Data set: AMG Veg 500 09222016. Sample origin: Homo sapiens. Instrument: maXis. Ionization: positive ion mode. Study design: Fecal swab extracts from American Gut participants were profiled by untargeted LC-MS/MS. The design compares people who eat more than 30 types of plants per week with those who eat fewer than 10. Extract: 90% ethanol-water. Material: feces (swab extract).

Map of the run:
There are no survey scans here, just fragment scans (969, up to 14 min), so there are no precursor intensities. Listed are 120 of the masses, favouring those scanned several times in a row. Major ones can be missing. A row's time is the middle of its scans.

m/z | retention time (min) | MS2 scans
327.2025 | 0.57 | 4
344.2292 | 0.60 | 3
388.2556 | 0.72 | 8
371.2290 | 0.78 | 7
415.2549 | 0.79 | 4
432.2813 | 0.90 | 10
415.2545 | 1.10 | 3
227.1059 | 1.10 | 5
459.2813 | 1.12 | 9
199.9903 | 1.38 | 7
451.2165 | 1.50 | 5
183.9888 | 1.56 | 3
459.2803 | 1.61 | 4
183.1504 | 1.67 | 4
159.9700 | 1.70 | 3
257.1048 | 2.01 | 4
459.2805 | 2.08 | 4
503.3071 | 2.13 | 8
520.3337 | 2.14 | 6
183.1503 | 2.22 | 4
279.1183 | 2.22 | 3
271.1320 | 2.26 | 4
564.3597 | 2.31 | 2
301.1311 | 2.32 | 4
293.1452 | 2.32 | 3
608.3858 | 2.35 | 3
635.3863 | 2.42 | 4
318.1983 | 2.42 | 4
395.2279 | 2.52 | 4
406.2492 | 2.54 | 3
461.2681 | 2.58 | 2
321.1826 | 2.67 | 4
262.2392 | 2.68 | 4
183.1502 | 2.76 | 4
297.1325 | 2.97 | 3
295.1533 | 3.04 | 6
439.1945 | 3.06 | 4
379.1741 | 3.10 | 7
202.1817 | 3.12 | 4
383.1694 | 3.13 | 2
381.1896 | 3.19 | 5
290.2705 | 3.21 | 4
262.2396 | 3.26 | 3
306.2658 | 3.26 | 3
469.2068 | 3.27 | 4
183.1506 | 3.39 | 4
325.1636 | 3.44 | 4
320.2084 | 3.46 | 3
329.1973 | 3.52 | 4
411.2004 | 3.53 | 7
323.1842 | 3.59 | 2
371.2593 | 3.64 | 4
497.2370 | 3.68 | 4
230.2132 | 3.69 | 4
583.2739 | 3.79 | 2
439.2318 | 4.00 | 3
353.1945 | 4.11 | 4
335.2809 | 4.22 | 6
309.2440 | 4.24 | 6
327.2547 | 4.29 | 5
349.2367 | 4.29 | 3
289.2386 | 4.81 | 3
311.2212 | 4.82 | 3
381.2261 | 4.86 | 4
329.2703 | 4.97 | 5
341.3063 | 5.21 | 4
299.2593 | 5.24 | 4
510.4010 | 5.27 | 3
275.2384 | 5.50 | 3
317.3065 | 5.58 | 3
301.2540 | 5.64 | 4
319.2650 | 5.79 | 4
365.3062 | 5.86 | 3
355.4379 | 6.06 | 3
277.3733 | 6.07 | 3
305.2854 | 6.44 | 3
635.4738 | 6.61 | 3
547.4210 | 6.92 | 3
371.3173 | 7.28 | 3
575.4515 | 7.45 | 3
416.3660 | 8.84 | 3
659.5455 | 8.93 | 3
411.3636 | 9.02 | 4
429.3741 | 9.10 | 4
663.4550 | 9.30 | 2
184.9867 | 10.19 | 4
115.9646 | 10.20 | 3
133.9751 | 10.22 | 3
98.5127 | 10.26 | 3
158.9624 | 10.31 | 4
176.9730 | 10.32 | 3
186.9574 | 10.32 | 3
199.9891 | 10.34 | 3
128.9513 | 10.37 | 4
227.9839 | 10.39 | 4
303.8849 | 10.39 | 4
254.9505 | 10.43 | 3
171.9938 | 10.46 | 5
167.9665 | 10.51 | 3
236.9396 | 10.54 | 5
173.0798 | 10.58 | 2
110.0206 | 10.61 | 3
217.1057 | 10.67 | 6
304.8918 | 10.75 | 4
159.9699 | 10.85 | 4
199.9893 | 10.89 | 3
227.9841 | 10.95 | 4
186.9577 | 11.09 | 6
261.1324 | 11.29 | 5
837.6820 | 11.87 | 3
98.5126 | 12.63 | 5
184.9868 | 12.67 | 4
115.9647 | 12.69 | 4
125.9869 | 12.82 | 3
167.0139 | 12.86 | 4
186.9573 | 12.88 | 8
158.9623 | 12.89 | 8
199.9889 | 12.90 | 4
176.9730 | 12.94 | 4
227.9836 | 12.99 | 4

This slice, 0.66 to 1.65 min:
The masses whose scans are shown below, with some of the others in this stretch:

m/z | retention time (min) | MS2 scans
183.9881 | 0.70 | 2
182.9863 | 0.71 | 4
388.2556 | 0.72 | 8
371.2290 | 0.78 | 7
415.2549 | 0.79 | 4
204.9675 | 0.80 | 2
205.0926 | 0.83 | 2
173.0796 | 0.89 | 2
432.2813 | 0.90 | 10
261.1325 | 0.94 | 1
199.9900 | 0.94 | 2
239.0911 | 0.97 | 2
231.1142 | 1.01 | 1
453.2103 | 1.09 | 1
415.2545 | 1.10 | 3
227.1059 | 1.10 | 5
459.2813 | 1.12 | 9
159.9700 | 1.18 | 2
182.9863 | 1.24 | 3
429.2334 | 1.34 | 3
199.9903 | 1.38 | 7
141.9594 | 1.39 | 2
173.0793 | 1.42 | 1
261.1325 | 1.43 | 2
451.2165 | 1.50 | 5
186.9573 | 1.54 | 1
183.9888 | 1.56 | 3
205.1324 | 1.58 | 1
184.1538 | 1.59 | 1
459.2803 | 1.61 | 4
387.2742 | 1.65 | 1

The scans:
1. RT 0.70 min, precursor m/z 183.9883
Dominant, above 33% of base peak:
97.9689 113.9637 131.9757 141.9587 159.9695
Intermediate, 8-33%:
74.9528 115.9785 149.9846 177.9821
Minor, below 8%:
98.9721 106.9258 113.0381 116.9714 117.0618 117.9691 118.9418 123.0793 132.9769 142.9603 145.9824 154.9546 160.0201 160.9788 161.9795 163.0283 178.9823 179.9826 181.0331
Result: Reads as inorganic or metal-containing ion.

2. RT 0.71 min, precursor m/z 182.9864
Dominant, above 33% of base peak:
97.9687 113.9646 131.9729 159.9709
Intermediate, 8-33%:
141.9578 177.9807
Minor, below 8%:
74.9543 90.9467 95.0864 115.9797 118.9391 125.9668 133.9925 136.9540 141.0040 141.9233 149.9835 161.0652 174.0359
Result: Reads as inorganic or metal-containing ion.

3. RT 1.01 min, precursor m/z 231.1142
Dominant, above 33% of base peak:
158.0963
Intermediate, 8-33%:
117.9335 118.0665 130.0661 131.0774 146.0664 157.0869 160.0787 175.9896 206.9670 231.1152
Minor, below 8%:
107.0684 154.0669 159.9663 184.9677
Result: C13H15N2O2+; most likely C13H14N2O2 as [M+H]+. No structure assigned.
Ranked candidates for C13H14N2O2 [M+H]+: Tetrahydroharman-3-carboxylic acid, CC1NC(C(=O)O)Cc2c1[nH]c1ccccc21, p=0.36 | not listed, p=0.64
Annotated peaks: 231.1152 C13H15N2O2+ precursor | 158.0963 C11H12N+ (C2H3NO2 lost) | 130.0661 C9H8N+ | 118.0665 C8H8N+

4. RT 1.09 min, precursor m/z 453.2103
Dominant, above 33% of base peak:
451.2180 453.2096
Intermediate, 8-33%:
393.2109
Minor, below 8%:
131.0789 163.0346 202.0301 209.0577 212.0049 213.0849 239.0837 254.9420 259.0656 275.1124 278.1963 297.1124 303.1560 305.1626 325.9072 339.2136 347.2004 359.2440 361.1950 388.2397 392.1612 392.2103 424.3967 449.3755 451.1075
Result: Composition C18H38KO10+; not identified further. This ion alone may not settle the call.

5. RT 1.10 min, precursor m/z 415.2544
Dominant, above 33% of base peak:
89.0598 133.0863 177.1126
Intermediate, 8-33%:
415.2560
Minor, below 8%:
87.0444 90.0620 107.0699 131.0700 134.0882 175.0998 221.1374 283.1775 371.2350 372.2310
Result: Nonaethylene glycol, C18H38O10, [M+H]+, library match (level 2). SMILES OCCOCCOCCOCCOCCOCCOCCOCCOCCO. Compound class: Organooxygen compounds.
Annotated peaks: 415.2560 C18H39O10+ precursor | 283.1775 C12H27O7+ from *OCCOCCOCCOCCOCCOCCO | 177.1126 C8H17O4+ from *CCOCCOCCOCCO | 133.0863 C6H13O3+ from *CCOCCOCCO | 131.0700 C6H11O3+ | 107.0699 C4H11O3+ from *OCCOCCO | 89.0598 C4H9O2+ from *CCOCCO | 87.0444 C4H7O2+

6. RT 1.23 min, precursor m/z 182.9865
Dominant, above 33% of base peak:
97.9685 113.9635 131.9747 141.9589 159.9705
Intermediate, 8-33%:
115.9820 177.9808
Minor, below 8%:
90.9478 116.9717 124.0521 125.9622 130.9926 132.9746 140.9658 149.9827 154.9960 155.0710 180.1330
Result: Reads as inorganic or metal-containing ion.

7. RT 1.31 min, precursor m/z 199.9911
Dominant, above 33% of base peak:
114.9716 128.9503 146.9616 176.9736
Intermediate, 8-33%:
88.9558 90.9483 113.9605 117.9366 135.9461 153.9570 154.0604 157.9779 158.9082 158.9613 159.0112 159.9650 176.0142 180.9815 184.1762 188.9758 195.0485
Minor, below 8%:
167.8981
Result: Reads as inorganic or metal-containing ion.

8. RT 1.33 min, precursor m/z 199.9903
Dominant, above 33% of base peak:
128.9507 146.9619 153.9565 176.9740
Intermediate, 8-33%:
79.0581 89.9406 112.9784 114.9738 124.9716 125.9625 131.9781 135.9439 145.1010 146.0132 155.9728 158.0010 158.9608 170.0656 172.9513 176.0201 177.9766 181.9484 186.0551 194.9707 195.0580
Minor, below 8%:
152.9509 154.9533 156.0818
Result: Reads as inorganic or metal-containing ion.

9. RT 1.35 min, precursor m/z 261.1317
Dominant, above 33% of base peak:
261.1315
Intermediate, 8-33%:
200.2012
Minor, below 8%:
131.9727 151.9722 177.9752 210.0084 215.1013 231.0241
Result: Composition C10H22NaO6+; not identified further. This ion alone may not settle the call.

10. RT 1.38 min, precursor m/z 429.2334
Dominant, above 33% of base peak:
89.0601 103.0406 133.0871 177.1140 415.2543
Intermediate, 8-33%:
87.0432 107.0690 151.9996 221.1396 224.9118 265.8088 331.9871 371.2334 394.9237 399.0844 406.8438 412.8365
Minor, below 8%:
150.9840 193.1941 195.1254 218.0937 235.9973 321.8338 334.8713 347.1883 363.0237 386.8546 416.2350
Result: Ion formula probably C18H37O11+.
Annotated peaks: 221.1396 C10H21O5+ | 177.1140 C8H17O4+ | 133.0871 C6H13O3+ | 89.0601 C4H9O2+ | 87.0432 C4H7O2+

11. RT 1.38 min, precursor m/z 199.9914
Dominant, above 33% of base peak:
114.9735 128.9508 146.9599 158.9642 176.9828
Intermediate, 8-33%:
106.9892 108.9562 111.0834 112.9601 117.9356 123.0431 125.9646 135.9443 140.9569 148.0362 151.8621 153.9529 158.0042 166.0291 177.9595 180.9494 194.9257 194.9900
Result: Reads as inorganic or metal-containing ion. This scan alone may not settle the call.

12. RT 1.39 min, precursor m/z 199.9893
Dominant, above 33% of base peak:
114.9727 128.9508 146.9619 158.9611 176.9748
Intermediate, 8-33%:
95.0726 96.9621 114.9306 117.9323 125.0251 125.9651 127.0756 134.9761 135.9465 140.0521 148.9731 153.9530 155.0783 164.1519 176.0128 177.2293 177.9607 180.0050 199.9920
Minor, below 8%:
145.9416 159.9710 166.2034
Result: Reads as inorganic or metal-containing ion.

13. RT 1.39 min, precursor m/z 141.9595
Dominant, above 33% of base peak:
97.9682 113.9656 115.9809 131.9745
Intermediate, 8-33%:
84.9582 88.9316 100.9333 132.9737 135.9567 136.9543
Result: Reads as inorganic or metal-containing ion.

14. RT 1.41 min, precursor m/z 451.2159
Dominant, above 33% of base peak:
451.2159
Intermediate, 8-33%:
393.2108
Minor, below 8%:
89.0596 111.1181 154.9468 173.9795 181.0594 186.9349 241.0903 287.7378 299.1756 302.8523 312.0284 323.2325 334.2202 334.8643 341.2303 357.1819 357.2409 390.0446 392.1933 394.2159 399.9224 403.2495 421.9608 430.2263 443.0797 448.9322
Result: Ion formula probably C18H36NaO11+. This ion alone may not settle the call.

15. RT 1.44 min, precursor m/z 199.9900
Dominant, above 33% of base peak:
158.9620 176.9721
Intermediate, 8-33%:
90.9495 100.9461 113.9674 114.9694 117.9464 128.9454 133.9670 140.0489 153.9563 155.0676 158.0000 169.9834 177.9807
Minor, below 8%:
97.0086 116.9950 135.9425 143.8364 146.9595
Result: Reads as inorganic or metal-containing ion. This scan alone may not settle the call.

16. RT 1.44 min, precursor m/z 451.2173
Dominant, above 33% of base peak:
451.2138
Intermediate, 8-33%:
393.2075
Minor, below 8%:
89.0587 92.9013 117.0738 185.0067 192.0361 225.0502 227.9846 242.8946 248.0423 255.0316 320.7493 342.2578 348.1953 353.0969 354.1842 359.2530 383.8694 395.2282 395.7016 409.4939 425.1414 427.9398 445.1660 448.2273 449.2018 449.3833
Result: Ion formula probably C18H36NaO11+. This ion alone may not settle the call.

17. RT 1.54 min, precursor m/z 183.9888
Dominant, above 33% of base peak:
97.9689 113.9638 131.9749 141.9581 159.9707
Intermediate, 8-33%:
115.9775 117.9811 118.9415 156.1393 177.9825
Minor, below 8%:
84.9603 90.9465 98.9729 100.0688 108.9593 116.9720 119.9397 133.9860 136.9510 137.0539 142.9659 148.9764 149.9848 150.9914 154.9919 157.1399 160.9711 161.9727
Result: Reads as inorganic or metal-containing ion.

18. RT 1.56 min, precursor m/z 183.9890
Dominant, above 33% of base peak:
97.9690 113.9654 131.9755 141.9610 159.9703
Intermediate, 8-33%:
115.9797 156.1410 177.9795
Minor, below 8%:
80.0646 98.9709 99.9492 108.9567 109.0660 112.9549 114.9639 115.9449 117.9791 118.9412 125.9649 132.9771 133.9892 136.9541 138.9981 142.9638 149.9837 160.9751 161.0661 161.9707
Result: Reads as inorganic or metal-containing ion.

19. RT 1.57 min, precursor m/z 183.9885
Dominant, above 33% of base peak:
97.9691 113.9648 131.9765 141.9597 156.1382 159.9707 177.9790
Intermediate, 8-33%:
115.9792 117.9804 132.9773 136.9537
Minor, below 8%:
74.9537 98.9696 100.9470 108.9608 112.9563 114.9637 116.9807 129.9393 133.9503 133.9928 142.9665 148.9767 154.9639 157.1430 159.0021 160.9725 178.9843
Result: Reads as inorganic or metal-containing ion.

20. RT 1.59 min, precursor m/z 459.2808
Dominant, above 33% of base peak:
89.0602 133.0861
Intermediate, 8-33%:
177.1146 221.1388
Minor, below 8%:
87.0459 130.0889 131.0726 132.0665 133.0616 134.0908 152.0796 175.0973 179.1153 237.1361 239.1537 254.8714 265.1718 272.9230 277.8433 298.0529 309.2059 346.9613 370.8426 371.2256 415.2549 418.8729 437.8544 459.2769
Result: [M+H]+ of C20H42O11, probably decaethylene glycol, OCCOCCOCCOCCOCCOCCOCCOCCOCCOCCO. Likely class: Organooxygen compounds. This scan alone may not settle the call.
Ranked candidates for C20H42O11 [M+H]+: decaethylene glycol, OCCOCCOCCOCCOCCOCCOCCOCCOCCOCCO, p=0.79 | not listed, p=0.21
Annotated peaks: 459.2769 C20H43O11+ precursor | 415.2549 C18H39O10+ (C2H4O lost) | 309.2059 C18H29O4+ | 221.1388 C10H21O5+ from *CCOCCOCCOCCOCCO | 175.0973 C8H15O4+ | 133.0861 C6H13O3+ from *CCOCCOCCO | 89.0602 C4H9O2+ from *CCOCCO

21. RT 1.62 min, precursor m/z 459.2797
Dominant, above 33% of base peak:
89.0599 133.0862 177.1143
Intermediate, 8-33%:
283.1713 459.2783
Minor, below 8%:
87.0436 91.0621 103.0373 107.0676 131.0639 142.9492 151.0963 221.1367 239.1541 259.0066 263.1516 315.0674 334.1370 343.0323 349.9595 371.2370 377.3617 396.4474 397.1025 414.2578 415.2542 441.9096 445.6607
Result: [M+H]+ of C20H42O11, probably decaethylene glycol, OCCOCCOCCOCCOCCOCCOCCOCCOCCOCCO. Likely class: Organooxygen compounds. This scan alone may not settle the call.
Ranked candidates for C20H42O11 [M+H]+: decaethylene glycol, OCCOCCOCCOCCOCCOCCOCCOCCOCCOCCO, p=0.79 | not listed, p=0.21
Annotated peaks: 459.2783 C20H43O11+ precursor | 415.2542 C18H39O10+ (C2H4O lost) | 133.0862 C6H13O3+ from *CCOCCOCCO | 89.0599 C4H9O2+ from *CCOCCO | 87.0436 C4H7O2+

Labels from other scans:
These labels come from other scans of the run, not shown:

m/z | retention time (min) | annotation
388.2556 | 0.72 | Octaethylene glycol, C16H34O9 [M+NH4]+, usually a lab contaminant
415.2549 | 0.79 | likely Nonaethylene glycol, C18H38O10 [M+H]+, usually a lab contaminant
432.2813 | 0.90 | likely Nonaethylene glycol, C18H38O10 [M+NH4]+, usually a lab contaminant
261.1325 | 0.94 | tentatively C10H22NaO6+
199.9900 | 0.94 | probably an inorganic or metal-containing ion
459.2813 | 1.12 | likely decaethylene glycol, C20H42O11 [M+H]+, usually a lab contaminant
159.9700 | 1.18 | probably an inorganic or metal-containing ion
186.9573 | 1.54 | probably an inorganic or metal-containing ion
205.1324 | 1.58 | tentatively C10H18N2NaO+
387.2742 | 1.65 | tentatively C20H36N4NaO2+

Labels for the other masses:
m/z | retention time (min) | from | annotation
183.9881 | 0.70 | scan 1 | probably an inorganic or metal-containing ion
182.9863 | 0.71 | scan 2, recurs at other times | probably an inorganic or metal-containing ion (perhaps background, or a peak's tail)
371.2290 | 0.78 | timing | probably [M+H]+ of the molecule that gives 388.2556 (Octaethylene glycol), usually a lab contaminant
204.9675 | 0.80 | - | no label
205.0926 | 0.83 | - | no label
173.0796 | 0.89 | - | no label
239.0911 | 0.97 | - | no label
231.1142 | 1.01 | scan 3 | probably C13H14N2O2 [M+H]+
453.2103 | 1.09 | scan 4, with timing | probably [M+K]+ of the molecule that gives 415.2545 (putatively Nonaethylene glycol), usually a lab contaminant
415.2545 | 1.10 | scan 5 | putatively Nonaethylene glycol, C18H38O10 [M+H]+, usually a lab contaminant
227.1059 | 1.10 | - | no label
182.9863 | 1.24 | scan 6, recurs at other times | probably an inorganic or metal-containing ion (perhaps background, or a peak's tail)
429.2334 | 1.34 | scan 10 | tentatively C18H37O11+
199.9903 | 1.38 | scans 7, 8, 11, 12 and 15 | probably an inorganic or metal-containing ion
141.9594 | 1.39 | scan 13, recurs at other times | probably an inorganic or metal-containing ion (perhaps background, or a peak's tail)
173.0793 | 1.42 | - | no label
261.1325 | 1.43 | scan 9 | probably C10H22NaO6+
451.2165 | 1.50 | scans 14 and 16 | tentatively C18H36NaO11+
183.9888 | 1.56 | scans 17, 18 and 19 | probably an inorganic or metal-containing ion
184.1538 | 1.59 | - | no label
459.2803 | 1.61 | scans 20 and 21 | likely decaethylene glycol, C20H42O11 [M+H]+, usually a lab contaminant

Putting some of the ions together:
- At 0.72 min, 2 masses probably come from one molecule, Octaethylene glycol (C16H34O9), usually a lab contaminant: 388.2556 [M+NH4]+ and 371.2290 [M+H]+.
- At 1.10 min, 2 masses probably come from one molecule, putatively Nonaethylene glycol (C18H38O10), usually a lab contaminant: 415.2545 [M+H]+ and 453.2103 [M+K]+.